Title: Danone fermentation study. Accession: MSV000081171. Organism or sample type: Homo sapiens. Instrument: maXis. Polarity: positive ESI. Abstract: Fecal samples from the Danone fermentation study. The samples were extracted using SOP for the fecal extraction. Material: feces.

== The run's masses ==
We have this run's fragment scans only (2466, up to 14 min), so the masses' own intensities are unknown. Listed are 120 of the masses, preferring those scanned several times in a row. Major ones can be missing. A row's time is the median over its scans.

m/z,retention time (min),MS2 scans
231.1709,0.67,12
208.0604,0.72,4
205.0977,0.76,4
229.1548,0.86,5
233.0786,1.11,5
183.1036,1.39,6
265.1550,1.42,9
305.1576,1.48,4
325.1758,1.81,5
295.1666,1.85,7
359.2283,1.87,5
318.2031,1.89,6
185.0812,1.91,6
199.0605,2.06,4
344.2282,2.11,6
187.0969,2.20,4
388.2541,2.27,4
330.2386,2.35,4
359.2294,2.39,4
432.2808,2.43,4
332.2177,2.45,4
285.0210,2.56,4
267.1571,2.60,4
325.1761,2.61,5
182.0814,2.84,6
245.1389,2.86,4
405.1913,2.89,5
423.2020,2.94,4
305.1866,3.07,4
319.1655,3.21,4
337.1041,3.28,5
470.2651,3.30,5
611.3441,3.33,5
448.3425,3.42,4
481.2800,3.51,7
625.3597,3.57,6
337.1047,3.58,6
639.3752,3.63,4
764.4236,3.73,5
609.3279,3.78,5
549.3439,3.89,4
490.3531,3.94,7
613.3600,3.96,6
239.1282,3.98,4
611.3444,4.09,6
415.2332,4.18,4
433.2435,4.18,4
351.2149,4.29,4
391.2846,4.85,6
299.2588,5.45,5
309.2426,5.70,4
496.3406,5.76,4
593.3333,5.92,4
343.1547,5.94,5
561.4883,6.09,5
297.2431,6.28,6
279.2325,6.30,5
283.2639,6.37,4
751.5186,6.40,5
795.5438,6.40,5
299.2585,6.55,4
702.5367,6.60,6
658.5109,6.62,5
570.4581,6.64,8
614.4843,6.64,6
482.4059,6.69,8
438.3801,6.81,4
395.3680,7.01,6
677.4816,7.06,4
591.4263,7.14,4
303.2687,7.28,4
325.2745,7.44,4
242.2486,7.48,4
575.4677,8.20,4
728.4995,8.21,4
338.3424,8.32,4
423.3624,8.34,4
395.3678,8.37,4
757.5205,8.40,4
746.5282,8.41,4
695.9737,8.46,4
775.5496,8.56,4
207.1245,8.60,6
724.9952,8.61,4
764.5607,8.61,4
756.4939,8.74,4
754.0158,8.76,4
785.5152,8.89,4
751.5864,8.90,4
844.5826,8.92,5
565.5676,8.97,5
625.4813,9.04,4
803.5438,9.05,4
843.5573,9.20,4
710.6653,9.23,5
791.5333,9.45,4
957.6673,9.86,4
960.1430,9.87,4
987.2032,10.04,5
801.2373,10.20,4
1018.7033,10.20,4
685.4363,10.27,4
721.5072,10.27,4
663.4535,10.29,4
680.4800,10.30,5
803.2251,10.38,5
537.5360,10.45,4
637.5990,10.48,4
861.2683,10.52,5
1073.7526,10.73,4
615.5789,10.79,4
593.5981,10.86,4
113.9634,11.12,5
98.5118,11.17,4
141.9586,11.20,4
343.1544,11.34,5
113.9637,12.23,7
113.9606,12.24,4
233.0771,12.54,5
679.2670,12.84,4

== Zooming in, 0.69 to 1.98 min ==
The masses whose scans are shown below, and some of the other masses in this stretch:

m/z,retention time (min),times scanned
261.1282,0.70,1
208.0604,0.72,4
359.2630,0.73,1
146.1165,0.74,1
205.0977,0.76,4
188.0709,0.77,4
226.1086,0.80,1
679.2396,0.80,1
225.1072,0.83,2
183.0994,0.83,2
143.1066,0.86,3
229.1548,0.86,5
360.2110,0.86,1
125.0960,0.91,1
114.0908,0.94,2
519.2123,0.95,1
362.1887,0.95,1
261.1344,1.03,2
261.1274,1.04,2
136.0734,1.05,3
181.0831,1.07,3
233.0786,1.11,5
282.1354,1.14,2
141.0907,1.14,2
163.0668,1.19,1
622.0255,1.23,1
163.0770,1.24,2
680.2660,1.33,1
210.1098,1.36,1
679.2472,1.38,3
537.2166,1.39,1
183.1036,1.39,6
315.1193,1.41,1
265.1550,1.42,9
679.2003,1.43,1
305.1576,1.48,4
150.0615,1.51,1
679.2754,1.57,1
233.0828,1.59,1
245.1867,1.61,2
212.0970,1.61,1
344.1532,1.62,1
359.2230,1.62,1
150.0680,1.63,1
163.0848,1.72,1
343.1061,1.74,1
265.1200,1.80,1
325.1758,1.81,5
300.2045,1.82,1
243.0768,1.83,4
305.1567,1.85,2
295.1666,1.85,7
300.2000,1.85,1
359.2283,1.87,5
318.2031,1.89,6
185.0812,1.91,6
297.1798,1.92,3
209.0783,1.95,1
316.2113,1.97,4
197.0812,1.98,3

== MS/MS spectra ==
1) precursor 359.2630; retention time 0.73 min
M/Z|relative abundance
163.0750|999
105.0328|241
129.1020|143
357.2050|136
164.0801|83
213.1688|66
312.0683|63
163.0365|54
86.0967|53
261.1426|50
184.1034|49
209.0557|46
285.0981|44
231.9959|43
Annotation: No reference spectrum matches. No confident formula. Fragments with one fitting formula: 129.1020 C6H13N2O+, 86.0967 C5H12N+.

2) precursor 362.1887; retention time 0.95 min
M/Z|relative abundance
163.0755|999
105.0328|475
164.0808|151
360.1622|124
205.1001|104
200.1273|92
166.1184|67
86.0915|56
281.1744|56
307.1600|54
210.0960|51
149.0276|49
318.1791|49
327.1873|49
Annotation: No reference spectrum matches. Ranked ion formulas (unconfirmed): C19H25FN3O3+ 0.09.

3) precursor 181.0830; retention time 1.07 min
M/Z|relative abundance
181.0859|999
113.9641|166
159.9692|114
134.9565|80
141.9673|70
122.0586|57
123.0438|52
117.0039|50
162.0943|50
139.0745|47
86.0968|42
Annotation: Likely inorganic or metal-containing ion. A better scan would help confirm this.

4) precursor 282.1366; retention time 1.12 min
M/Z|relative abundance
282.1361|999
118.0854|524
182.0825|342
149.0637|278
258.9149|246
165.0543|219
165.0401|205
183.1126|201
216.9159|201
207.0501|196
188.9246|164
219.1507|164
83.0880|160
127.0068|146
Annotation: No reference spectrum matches. No confident formula.

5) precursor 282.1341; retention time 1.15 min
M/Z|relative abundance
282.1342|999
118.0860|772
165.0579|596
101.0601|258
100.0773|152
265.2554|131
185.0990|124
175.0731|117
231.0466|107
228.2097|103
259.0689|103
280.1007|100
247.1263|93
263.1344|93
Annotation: C14H20NO5+; most likely C14H19NO5 as [M+H]+. No structure assigned.
Peak assignments: 101.0601 C5H9O2+; 118.0860 C5H12NO2+; 165.0579 C12H7N+•; 282.1342 C14H20NO5+ precursor

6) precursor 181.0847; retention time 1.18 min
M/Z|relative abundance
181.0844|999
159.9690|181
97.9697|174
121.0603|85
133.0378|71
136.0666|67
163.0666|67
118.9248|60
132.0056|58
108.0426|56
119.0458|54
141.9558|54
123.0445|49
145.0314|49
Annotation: Likely inorganic or metal-containing ion. A better scan would help confirm this.

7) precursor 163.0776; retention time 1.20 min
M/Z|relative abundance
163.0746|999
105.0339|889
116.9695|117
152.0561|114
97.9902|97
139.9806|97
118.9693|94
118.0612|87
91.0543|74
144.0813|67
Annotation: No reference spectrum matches. No confident formula.

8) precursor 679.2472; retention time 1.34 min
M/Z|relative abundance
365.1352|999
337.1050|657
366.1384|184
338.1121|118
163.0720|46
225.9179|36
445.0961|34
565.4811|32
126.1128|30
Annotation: Tentative composition C35H35N8O5S+. A better scan would help confirm this.
Structure candidates for C35H34N8O5S [M+H]+, most likely first: [C-]#[N+]C(=Cc1cc2c(s1)-c1ccc(N(C)CCOC(=O)NCc3ccc(COc4nc(N)nc5nc[nH]c45)cc3)cc1C2(C)C)C(=O)OC, p=19%; COC(=O)C(C#N)=Cc1cc2c(s1)-c1ccc(N(C)CCOC(=O)NCc3ccc(COc4nc(N)nc5nc[nH]c45)cc3)cc1C2(C)C, p=7%; not listed, p=74%

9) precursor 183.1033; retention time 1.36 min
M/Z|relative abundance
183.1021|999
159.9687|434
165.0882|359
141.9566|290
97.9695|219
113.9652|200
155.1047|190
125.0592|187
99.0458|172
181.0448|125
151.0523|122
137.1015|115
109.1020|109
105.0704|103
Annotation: Likely inorganic or metal-containing ion. A better scan would help confirm this.

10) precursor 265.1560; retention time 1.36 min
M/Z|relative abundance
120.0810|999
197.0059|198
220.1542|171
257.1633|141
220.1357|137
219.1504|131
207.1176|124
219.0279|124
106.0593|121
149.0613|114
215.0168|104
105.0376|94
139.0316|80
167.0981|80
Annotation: Ion formula C14H21N2O3+; adduct and structure open. A better scan would help confirm this.

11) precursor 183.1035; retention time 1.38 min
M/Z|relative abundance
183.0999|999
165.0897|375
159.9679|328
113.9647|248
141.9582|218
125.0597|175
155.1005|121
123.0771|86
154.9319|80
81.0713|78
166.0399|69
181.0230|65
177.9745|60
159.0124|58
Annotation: Likely inorganic or metal-containing ion. A better scan would help confirm this.

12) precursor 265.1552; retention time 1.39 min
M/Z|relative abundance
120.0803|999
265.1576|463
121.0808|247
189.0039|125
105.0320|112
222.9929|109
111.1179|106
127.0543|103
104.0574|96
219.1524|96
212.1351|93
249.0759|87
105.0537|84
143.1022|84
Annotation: C14H21N2O3+; most likely C14H20N2O3 as [M+H]+. No structure assigned. Likely class: Carboxylic acids and derivatives.
Structure candidates for C14H20N2O3 [M+H]+, most likely first: Phenylalanylvaline, CC(C)C(NC(=O)C(N)Cc1ccccc1)C(=O)O, p=15%; not listed, p=85%
Peak assignments: 105.0537 C4H9O3+; 120.0803 C8H10N+; 127.0543 C10H7+; 265.1576 C14H21N2O3+ precursor

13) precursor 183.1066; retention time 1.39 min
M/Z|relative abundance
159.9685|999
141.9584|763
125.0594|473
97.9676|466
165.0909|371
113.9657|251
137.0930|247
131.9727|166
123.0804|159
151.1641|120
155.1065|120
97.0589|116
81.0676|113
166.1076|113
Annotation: Likely inorganic or metal-containing ion. A better scan would help confirm this.

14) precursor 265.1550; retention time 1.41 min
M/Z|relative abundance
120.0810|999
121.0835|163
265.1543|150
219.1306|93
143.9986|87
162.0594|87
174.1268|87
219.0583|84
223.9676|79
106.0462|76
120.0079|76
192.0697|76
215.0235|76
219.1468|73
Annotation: C14H21N2O3+; most likely C14H20N2O3 as [M+H]+. No structure assigned. Likely class: Carboxylic acids and derivatives.
Structure candidates for C14H20N2O3 [M+H]+, most likely first: Phenylalanylvaline, CC(C)C(NC(=O)C(N)Cc1ccccc1)C(=O)O, p=19%; not listed, p=81%
Peak assignments: 120.0810 C8H10N+; 174.1268 C12H16N+ (loss of C2H5NO3); 265.1543 C14H21N2O3+ precursor

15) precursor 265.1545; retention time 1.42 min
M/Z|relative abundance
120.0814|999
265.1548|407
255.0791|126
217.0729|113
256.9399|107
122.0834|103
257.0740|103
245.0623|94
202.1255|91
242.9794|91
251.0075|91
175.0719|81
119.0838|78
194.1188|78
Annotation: [M+H]+ of C14H20N2O3; a weak lead is Phenylalanylvaline, CC(C)C(NC(=O)C(N)Cc1ccccc1)C(=O)O or something close to it.
Structure candidates for C14H20N2O3 [M+H]+, most likely first: Phenylalanylvaline, CC(C)C(NC(=O)C(N)Cc1ccccc1)C(=O)O, p=36%; not listed, p=64%
Peak assignments: 120.0814 C8H10N+; 265.1548 C14H21N2O3+ precursor

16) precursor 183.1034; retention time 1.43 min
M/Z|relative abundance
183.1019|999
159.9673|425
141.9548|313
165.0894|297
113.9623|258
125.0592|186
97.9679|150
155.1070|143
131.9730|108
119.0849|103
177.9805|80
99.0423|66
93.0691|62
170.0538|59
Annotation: Likely inorganic or metal-containing ion. A better scan would help confirm this.

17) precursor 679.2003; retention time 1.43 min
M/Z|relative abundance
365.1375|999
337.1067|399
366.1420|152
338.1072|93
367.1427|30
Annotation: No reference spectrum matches. Ranked ion formulas (unconfirmed): C30H35N2O16+ 0.19.

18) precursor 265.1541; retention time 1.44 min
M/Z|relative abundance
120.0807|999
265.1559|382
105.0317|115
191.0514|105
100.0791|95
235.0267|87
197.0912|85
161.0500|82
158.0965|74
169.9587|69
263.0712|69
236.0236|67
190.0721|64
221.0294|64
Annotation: C14H21N2O3+; most likely C14H20N2O3 as [M+H]+. No structure assigned. A better scan would help confirm this.
Structure candidates for C14H20N2O3 [M+H]+, most likely first: Phenylalanylvaline, CC(C)C(NC(=O)C(N)Cc1ccccc1)C(=O)O, p=17%; not listed, p=83%
Peak assignments: 120.0807 C8H10N+; 158.0965 C11H12N+; 197.0912 C9H13N2O3+ (loss of C5H8); 265.1559 C14H21N2O3+ precursor

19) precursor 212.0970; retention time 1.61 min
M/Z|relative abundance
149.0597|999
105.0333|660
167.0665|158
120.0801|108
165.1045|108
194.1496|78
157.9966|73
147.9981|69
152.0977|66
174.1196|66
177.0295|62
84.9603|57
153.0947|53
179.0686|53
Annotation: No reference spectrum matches. No confident formula.

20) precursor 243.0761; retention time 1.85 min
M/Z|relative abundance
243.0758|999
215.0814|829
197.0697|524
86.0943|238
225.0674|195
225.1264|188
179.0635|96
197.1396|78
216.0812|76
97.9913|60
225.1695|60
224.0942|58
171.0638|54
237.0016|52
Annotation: Tentative composition C13H11N2O3+.

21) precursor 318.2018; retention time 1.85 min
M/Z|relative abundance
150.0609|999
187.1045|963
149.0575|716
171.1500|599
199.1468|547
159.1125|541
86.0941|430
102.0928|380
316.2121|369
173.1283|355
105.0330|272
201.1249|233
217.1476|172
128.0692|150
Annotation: Ion formula C14H28N3O5+; adduct and structure open. A better scan would help confirm this. Some main peaks are unassigned, so the spectrum may be mixed.

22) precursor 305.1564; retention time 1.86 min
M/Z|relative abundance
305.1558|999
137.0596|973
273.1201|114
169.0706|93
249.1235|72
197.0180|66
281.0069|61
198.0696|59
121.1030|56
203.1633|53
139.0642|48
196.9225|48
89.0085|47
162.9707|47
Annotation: Likely Hexaethylene glycol, OCCOCCOCCOCCOCCOCCO or a close isomer (C12H26O7, [M+Na]+). This ion alone may not settle the call.
Peak assignments: 137.0596 C8H9O2+; 169.0706 C5H13O6+; 203.1633 C11H23O3+

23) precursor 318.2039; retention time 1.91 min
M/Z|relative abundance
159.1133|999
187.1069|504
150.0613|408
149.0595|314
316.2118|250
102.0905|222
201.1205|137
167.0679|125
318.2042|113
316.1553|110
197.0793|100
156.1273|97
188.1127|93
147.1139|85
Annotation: C14H28N3O5+; most likely C14H27N3O5 as [M+H]+. No structure assigned. A better scan would help confirm this.
Structure candidates for C14H27N3O5 [M+H]+, most likely first: Ser-Val-Ile, CCC(C)C(NC(=O)C(NC(=O)C(N)CO)C(C)C)C(=O)O, p=16%; Ser-Ile-Val, CCC(C)C(NC(=O)C(N)CO)C(=O)NC(C(=O)O)C(C)C, p=9%; Ser-Leu-Val, CC(C)CC(NC(=O)C(N)CO)C(=O)NC(C(=O)O)C(C)C, p=5%; Ser-Val-Leu, CC(C)CC(NC(=O)C(NC(=O)C(N)CO)C(C)C)C(=O)O, p=5%; Leu-Ser-Val, CC(C)CC(N)C(=O)NC(CO)C(=O)NC(C(=O)O)C(C)C, p=5%; not listed, p=60%
Peak assignments: 102.0905 C5H12NO+; 149.0595 C9H9O2+; 159.1133 C7H15N2O2+; 167.0679 C7H9N3O2+•; 187.1069 C8H15N2O3+; 318.2042 C14H28N3O5+ precursor

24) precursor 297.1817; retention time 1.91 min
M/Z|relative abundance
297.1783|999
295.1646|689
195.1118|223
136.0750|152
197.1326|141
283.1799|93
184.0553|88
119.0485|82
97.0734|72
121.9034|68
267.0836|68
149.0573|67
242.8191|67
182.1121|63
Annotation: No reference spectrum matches. Ranked ion formulas (unconfirmed): C15H25N2O4+ 0.09.

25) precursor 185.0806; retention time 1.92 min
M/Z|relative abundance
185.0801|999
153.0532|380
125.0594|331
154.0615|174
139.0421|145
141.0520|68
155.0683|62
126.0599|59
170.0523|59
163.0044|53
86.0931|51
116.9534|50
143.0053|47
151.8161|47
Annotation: Tentative composition C9H13O4+.

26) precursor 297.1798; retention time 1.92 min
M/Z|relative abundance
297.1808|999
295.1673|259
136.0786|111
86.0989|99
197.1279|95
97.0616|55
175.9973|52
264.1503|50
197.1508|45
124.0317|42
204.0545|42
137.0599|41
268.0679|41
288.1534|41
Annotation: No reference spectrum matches. No confident formula. Fragments with one fitting formula: 137.0599 C8H9O2+.

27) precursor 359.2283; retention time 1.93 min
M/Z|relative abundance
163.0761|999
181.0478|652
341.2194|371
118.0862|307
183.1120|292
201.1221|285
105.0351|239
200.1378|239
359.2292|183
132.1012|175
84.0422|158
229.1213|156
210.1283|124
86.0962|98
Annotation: Tentative composition C16H31N4O5+. This spectrum alone may not be enough to confirm it.
Peak assignments: 86.0962 C5H12N+; 118.0862 C5H12NO2+; 132.1012 C6H14NO2+; 163.0761 C10H11O2+; 181.0478 C7H7N3O3+•; 183.1120 C9H15N2O2+; 210.1283 C15H16N+; 341.2194 C16H29N4O4+ (loss of H2O); 359.2292 C16H31N4O5+ precursor

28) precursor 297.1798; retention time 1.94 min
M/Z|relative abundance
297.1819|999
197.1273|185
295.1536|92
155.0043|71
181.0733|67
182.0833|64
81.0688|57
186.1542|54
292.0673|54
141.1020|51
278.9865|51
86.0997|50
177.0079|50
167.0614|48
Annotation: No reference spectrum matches. No confident formula. Fragments with one fitting formula: 141.1020 C7H13N2O+.

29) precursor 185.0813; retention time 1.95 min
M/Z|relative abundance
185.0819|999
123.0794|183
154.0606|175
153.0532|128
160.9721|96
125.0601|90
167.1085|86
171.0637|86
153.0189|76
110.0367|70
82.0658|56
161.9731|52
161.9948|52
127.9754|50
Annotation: C9H13O4+; most likely C9H12O4 as [M+H]+. No structure assigned.

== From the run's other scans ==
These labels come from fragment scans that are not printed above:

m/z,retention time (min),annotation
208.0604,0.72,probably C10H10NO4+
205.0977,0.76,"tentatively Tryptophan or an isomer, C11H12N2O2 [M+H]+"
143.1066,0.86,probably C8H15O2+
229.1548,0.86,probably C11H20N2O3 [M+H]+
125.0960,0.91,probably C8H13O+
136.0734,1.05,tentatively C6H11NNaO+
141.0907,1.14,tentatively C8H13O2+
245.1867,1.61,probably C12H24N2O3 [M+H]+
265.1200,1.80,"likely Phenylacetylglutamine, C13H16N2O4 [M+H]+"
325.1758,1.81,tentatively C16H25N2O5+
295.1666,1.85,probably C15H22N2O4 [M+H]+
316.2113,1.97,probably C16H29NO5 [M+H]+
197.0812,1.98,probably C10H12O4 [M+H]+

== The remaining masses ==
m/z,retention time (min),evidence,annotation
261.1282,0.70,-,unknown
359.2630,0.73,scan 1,unknown
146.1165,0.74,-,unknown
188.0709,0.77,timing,probably [M+H-NH3]+ of the molecule that gives 205.0977 (tentatively Tryptophan or an isomer)
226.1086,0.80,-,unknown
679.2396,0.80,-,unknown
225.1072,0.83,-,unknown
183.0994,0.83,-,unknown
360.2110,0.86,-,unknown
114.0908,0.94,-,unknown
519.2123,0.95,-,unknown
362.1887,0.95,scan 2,unknown
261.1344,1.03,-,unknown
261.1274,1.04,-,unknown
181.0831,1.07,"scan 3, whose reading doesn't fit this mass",unknown
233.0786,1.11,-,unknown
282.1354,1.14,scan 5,probably C14H19NO5 [M+H]+
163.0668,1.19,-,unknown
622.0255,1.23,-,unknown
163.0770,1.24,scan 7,unknown
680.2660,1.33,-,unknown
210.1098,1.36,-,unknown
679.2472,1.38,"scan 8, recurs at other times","tentatively C35H35N8O5S+ (perhaps background, or a peak's tail)"
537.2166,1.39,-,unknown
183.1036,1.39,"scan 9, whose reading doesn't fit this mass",unknown
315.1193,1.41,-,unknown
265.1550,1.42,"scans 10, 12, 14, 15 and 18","tentatively Phenylalanylvaline or an isomer, C14H20N2O3 [M+H]+"
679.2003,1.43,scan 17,unknown
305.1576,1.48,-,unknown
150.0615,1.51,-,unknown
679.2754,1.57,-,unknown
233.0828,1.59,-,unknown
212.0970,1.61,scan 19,unknown
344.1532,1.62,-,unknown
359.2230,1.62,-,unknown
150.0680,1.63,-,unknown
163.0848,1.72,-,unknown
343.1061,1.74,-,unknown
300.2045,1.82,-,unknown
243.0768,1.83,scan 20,tentatively C13H11N2O3+
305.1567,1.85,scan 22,"likely Hexaethylene glycol or an isomer, C12H26O7 [M+Na]+, usually a lab contaminant"
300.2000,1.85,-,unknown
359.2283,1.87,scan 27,tentatively C16H31N4O5+
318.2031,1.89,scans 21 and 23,probably C14H27N3O5 [M+H]+
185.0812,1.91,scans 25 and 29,probably C9H12O4 [M+H]+
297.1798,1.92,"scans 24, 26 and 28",unknown
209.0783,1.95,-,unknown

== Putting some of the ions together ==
- At 0.76 min, 2 masses probably come from one molecule, tentatively Tryptophan or an isomer (C11H12N2O2): 205.0977 [M+H]+ and 188.0709 [M+H-NH3]+.